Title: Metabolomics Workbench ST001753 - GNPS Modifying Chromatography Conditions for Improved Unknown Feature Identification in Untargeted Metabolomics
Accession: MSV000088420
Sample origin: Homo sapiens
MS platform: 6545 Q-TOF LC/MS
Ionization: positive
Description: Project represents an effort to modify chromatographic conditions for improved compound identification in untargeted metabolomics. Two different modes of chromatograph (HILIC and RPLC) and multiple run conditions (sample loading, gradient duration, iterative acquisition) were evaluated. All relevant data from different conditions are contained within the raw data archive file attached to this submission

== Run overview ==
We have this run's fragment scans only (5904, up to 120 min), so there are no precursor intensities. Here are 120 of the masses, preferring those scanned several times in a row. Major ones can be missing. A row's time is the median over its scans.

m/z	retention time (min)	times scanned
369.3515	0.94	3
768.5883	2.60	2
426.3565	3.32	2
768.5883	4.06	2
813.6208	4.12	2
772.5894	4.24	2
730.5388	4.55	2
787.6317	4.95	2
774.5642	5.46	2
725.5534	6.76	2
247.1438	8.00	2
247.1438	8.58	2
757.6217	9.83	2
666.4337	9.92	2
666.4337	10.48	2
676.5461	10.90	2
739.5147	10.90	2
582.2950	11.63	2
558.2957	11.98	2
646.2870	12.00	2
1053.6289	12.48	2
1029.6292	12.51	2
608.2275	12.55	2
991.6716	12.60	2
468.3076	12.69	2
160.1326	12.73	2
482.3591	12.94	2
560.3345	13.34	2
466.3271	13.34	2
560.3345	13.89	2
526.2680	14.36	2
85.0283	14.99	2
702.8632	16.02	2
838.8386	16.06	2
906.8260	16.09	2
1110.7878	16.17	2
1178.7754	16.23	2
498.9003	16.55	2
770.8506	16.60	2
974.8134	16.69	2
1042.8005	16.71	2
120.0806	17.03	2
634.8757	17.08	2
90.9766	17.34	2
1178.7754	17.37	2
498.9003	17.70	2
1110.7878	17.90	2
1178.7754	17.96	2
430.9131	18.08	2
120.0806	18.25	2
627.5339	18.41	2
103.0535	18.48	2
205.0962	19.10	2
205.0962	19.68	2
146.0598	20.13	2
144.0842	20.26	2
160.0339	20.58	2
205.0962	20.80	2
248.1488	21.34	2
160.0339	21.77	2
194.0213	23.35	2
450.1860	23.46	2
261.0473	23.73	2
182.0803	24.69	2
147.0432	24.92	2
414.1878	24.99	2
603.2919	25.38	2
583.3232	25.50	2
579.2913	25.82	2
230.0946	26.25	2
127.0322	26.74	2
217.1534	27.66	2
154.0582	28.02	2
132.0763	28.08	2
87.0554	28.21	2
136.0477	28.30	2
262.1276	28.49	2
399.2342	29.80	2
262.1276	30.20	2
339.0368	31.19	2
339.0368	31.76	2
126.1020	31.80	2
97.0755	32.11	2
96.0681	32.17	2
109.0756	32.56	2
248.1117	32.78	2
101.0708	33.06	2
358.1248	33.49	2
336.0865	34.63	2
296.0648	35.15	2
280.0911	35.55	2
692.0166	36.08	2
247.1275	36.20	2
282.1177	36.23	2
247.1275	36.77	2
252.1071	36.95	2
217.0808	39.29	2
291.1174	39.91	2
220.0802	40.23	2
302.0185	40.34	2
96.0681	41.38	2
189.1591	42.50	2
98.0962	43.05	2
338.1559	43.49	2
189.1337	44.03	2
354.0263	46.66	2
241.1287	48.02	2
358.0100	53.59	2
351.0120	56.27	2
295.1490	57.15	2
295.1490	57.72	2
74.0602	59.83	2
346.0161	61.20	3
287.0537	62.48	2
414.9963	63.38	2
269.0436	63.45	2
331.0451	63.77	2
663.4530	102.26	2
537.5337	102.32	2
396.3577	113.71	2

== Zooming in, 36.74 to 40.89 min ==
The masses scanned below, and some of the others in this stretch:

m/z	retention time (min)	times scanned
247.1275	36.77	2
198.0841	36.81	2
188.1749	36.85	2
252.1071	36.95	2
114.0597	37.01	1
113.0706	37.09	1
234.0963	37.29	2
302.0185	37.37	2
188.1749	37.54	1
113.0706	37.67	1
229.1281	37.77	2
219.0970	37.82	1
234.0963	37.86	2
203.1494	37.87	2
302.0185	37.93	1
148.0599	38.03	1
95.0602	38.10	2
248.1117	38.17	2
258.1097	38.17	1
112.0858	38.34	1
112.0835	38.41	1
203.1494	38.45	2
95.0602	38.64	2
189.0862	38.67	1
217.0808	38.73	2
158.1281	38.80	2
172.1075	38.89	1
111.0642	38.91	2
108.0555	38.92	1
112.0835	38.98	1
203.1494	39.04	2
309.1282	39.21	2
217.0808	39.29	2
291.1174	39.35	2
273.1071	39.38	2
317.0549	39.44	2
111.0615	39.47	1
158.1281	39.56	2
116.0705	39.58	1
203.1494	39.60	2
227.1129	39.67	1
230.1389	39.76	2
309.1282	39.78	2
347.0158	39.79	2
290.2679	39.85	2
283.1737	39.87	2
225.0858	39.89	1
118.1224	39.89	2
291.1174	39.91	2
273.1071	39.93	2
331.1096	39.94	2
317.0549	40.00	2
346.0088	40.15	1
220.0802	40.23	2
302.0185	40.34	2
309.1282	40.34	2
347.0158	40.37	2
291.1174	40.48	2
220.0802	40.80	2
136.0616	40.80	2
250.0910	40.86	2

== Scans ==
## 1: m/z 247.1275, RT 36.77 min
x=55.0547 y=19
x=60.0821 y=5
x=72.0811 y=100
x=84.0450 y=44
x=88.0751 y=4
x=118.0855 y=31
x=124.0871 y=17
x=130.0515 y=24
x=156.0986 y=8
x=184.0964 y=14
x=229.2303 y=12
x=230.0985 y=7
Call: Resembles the [M+H]+ spectrum of gamma-Glutamylleucine (CC(C)CC(NC(=O)CCC(N)C(=O)O)C(=O)O, m/z 261.1445); the precursor differs by -CH2. That gives C10H18N2O5 ([M+H]+). Likely change: one CH2 fewer (demethylated form or lower homolog). Treat the relationship as a lead only.

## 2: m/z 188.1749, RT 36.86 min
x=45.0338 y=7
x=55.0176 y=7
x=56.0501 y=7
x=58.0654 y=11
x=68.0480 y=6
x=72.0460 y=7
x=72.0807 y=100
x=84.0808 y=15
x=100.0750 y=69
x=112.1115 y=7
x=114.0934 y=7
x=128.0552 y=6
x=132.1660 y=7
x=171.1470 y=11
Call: Formula C9H21N3O, ion [M+H]+. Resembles N1-Acetylspermidine (CC(=O)NCCCNCCCCN) but not peak for peak; possibly an isomer.

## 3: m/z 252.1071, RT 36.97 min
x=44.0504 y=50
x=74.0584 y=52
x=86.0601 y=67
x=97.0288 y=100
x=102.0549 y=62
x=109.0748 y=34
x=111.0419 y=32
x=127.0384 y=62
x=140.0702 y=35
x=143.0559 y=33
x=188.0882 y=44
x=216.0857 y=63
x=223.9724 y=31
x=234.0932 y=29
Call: Assigned product ions: 216.0857 C9H14NO5+, 127.0384 C6H7O3+, 102.0549 C4H8NO2+, 97.0288 C5H5O2+, 86.0601 C4H8NO+, 44.0504 C2H6N+. Composition C9H18NO7+; not identified further.
Structure candidates for C9H17NO7 [M+H]+, most likely first: CC(OC(C(N)C=O)C(O)C(O)CO)C(=O)O, p=0.13; CC(N)C(=O)OCC(=O)C(O)C(O)C(O)CO, p=0.10; N-(1-deoxy-fructopyranos-1-yl)-alanine betaine, CC(NCC1(O)OCC(O)C(O)C1O)C(=O)O, p=0.09; other, p=0.68

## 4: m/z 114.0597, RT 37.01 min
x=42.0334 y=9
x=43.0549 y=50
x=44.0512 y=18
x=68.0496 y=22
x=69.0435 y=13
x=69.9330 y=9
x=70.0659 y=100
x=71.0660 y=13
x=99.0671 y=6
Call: Not annotated.

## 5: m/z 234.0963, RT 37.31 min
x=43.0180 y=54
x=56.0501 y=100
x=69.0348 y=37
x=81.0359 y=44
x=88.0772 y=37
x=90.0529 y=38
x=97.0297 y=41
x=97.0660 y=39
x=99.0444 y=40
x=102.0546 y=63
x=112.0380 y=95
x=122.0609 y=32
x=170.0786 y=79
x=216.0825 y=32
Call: Neutral losses: C5H8O4 to 102.0546. Ion formula probably C9H16NO6+.

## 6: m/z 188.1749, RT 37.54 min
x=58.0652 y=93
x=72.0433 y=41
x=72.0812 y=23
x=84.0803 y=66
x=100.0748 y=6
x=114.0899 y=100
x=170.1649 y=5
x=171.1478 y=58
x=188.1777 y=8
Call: Losses: H3N (ammonia) to 171.1478. [M+H]+, C9H21N3O, CC(O)=NCCCCNCCCN, N8-Acetylspermidine [level 2]. Class: Organic acids and derivatives / Carboximidic acids and derivatives.

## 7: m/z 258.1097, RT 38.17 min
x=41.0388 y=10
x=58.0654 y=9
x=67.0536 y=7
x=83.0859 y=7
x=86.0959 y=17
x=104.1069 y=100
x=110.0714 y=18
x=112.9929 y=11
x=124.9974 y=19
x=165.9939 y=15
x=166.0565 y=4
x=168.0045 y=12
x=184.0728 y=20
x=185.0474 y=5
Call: Composition C8H21NO6P+; not identified further.

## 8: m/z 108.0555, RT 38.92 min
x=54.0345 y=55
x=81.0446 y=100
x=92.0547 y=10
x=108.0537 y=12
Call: Likely formula C5H5N3 ([M+H]+, ion C5H6N3+).

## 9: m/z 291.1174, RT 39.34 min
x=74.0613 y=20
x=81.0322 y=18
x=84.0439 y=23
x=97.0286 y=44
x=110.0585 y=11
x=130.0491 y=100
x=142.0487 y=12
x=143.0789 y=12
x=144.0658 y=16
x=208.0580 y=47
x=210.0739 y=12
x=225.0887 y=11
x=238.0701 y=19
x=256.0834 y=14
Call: Assigned ions: 238.0701 C11H12NO5+, 130.0491 C5H8NO3+, 97.0286 C5H5O2+, 84.0439 C4H6NO+. Ion formula probably C11H19N2O7+.

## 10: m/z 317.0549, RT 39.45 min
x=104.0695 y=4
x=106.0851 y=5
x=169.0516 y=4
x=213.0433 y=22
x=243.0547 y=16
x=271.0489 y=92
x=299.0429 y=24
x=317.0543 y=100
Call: Neutral losses: CH2O2 to 271.0489, C2H2O3 to 243.0547. Low-mass fragments fit 106.0851 C4H12NO2+. Ranked ion formulas (unconfirmed): C10H13N4O6S+ 0.44.

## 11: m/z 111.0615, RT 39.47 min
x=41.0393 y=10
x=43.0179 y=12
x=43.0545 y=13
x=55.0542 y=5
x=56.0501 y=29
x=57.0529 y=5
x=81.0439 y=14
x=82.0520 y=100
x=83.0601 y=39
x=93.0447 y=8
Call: Unassigned.

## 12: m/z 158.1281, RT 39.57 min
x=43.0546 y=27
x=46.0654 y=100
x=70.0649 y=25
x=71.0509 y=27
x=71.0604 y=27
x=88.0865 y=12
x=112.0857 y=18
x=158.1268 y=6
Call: Neutral losses: C2H6O to 112.0857. Peaks explained: 71.0604 C3H7N2+, 46.0654 C2H8N+, 43.0546 C3H7+. Likely formula C7H15N3O ([M+H]+, ion C7H16N3O+).

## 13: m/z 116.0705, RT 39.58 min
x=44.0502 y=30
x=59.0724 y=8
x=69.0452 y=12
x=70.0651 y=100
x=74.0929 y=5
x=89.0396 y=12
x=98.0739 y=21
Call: Neutral losses: CH2O2 to 70.0651. Likely Proline, O=C(O)C1CCCN1 or a close isomer (C5H9NO2, [M+H]+). Class: Carboxylic acids and derivatives.
Structure candidates for C5H9NO2 [M+H]+, most likely first: Proline, O=C(O)C1CCCN1, p=0.45; other, p=0.55

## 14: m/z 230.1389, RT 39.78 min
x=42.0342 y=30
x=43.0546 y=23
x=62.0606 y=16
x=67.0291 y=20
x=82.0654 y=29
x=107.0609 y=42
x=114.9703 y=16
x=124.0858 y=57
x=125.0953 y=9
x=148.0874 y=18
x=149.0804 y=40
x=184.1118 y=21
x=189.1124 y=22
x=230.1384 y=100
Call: Composition C12H16N5+; not identified further. Class: Diazines. A better scan would help confirm this.

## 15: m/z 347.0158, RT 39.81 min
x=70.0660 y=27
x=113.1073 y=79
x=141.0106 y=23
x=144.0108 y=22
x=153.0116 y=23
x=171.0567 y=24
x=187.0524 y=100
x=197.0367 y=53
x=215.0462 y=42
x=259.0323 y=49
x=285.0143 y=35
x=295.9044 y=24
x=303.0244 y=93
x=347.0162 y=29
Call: Low-mass fragments fit 113.1073 C6H13N2+, 70.0660 C4H8N+. Possible markers: 70.0660 (proline immonium).

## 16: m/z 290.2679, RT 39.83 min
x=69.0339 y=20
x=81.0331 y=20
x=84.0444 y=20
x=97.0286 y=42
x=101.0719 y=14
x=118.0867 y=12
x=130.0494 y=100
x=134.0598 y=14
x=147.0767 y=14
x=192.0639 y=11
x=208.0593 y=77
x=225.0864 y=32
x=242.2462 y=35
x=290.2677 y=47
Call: Assigned ions: 242.2462 C15H32NO+, 81.0331 C5H5O+, 69.0339 C4H5O+. Ion formula probably C16H36NO3+.

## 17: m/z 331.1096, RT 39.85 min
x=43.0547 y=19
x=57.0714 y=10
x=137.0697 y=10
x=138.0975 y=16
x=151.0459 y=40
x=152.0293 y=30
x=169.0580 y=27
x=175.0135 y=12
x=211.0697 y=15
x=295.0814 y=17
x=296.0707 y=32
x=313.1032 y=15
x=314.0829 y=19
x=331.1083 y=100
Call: Neutral losses: NH3 to 314.0829, C6H10O5 to 169.0580, C6H12O6 to 151.0459. Ion formula probably C11H20N2NaO8+. A better scan would help confirm this.

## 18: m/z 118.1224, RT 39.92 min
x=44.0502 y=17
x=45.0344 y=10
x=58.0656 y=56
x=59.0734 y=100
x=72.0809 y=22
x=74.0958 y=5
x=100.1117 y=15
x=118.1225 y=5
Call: Neutral losses: H2O to 100.1117, C2H6O to 72.0809. Likely N,N-Diethylethanolamine, CCN(CC)CCO (C6H15NO, [M+H]+).
Structure candidates for C6H15NO [M+H]+, most likely first: N,N-Diethylethanolamine, CCN(CC)CCO, p=0.80; other, p=0.20

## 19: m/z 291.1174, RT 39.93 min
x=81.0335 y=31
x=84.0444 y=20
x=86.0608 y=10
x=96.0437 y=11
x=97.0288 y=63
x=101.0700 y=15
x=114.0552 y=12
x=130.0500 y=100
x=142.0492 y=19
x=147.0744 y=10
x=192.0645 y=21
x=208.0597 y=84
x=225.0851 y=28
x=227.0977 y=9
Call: Likely formula C11H18N2O7 ([M+H]+, ion C11H19N2O7+). Class: Carboxylic acids and derivatives.
Structure candidates, most likely first: Chrysopine, NC(=O)CCC1NCC2(OCC(O)C(O)C2O)OC1=O as [M+H]+, p=0.25; NC(=O)CCC(NCC(=O)C(O)C(O)C(O)CO)C(=O)O as [M+H-H2O]+, p=0.21; other, p=0.54

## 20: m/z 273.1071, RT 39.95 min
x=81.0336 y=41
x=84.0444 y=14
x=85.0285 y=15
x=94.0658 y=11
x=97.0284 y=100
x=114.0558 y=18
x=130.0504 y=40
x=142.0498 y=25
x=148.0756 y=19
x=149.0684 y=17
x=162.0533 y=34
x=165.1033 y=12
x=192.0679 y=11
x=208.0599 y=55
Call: Comes out with scan 19, and the two masses fit one molecule, C11H18N2O7, as [M+H]+ there and [M+H-H2O]+ here. So this ion is probably C11H17N2O6+.

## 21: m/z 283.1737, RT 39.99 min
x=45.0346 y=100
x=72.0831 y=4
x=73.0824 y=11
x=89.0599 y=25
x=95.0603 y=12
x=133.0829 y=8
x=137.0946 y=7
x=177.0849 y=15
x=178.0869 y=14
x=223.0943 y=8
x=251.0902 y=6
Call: Tentatively Hexaethylene glycol, OCCOCCOCCOCCOCCOCCO (C12H26O7, [M+H]+). Class: Organooxygen compounds. A better scan would help confirm this.
Structure candidates for C12H26O7 [M+H]+, most likely first: Hexaethylene glycol, OCCOCCOCCOCCOCCOCCO, p=0.64; other, p=0.36

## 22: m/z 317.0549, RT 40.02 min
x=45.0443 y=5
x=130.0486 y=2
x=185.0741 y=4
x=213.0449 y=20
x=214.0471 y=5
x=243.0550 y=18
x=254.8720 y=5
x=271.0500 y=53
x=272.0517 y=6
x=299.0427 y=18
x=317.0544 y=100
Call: Neutral losses: CH2O2 to 271.0500, C2H2O3 to 243.0550. Ranked ion formulas (unconfirmed): C10H13N4O6S+ 0.44.

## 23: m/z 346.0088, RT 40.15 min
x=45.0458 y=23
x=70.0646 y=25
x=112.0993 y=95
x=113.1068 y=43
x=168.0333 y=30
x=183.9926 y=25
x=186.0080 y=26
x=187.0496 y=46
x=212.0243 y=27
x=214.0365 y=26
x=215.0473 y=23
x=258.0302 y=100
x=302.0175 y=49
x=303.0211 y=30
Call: Low-mass fragments fit 113.1068 C6H13N2+, 70.0646 C4H8N+. Possible markers: 70.0646 (proline immonium).

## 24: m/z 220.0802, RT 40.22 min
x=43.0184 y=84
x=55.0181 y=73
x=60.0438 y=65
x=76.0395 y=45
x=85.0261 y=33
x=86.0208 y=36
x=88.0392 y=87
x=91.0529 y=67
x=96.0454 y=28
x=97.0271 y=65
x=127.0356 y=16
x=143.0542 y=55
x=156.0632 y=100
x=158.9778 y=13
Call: Neutral losses: C5H8O4 to 88.0392. Composition C8H14NO6+; not identified further. A better scan would help confirm this.

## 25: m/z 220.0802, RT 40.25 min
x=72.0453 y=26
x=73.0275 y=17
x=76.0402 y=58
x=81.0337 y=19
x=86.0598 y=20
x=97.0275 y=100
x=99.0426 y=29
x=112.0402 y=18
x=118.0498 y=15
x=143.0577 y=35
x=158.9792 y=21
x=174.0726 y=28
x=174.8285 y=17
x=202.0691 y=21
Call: Fragments: 112.0402 C5H6NO2+, 97.0275 C5H5O2+, 86.0598 C4H8NO+, 81.0337 C5H5O+, 76.0402 C2H6NO2+, 72.0453 C3H6NO+. Composition C8H14NO6+; not identified further.

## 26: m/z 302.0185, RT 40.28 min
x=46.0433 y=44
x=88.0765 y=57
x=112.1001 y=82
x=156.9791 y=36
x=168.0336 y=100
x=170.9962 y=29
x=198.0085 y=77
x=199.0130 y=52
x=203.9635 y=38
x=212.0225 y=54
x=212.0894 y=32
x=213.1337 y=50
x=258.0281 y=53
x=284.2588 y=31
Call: Neutral losses: CO2 to 258.0281. Low-mass fragments fit 88.0765 C4H10NO+.

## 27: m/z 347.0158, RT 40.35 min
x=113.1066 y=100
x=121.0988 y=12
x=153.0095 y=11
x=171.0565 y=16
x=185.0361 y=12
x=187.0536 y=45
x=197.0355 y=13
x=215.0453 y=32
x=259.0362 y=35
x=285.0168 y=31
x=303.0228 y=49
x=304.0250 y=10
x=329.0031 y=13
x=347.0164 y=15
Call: Low-mass fragments fit 113.1066 C6H13N2+.

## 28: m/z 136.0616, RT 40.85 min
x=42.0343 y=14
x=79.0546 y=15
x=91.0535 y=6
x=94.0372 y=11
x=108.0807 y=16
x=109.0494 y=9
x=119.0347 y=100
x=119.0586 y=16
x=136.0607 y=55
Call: Composition C5H6N5+; not identified further.

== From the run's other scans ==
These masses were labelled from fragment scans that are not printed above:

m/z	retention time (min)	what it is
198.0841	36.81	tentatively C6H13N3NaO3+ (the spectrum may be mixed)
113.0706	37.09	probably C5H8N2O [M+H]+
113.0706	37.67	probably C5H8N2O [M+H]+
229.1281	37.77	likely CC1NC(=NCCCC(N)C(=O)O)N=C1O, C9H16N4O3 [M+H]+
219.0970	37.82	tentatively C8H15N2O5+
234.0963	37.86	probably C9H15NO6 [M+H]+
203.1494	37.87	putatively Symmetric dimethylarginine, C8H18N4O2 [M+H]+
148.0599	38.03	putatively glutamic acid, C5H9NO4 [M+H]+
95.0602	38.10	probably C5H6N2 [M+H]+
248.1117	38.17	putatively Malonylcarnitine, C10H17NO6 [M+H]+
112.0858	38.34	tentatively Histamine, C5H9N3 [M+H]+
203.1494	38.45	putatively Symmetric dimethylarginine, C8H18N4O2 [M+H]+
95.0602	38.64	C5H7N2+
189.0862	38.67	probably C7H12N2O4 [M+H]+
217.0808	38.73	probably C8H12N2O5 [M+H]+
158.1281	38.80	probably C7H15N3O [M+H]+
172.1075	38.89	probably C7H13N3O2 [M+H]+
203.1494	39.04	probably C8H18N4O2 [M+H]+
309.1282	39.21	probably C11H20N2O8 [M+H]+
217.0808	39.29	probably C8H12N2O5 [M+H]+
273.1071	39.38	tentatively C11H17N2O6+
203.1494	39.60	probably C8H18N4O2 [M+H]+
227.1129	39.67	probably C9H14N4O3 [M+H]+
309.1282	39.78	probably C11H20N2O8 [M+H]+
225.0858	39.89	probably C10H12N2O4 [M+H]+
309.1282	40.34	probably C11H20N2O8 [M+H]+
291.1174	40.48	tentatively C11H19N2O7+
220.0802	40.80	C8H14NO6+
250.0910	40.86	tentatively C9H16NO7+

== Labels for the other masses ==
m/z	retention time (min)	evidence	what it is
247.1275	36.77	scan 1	probably C10H18N2O5 [M+H]+
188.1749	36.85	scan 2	tentatively N1-Acetylspermidine or an isomer, C9H21N3O [M+H]+
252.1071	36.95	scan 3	C9H18NO7+
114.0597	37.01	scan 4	unknown
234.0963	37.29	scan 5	tentatively C9H16NO6+
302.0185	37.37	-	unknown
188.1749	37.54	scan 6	putatively N8-Acetylspermidine, C9H21N3O [M+H]+
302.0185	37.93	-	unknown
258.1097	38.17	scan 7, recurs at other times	C8H21NO6P+ (perhaps background, or a peak's tail)
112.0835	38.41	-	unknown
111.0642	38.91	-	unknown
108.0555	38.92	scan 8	probably C5H5N3 [M+H]+
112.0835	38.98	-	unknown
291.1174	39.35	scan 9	tentatively C11H19N2O7+
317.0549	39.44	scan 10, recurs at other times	unknown (perhaps background, or a peak's tail)
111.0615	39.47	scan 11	unknown
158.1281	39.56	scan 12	probably C7H15N3O [M+H]+
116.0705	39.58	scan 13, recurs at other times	likely Proline or an isomer, C5H9NO2 [M+H]+ (perhaps background, or a peak's tail)
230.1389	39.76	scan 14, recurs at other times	probably C12H16N5+ (perhaps background, or a peak's tail)
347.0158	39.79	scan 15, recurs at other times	unknown (perhaps background, or a peak's tail)
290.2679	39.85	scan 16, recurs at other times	tentatively C16H36NO3+ (perhaps background, or a peak's tail)
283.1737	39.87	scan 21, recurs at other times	tentatively Hexaethylene glycol, C12H26O7 [M+H]+, usually a lab contaminant (perhaps background, or a peak's tail)
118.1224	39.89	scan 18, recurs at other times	likely N,N-Diethylethanolamine, C6H15NO [M+H]+, usually a lab contaminant (perhaps background, or a peak's tail)
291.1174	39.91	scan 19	probably C11H18N2O7 [M+H]+
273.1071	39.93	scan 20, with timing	probably [M+H-H2O]+ of the molecule that gives 291.1174 (C11H18N2O7)
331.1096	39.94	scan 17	tentatively C11H20N2NaO8+
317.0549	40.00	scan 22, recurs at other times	unknown (perhaps background, or a peak's tail)
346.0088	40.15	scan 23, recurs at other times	unknown (perhaps background, or a peak's tail)
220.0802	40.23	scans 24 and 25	probably C8H14NO6+
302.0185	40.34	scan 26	unknown
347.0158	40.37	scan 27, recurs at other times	unknown (perhaps background, or a peak's tail)
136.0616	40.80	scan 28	C5H6N5+

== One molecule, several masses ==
- At 39.91 min, 2 masses probably come from one molecule, C11H18N2O7: 291.1174 [M+H]+ and 273.1071 [M+H-H2O]+.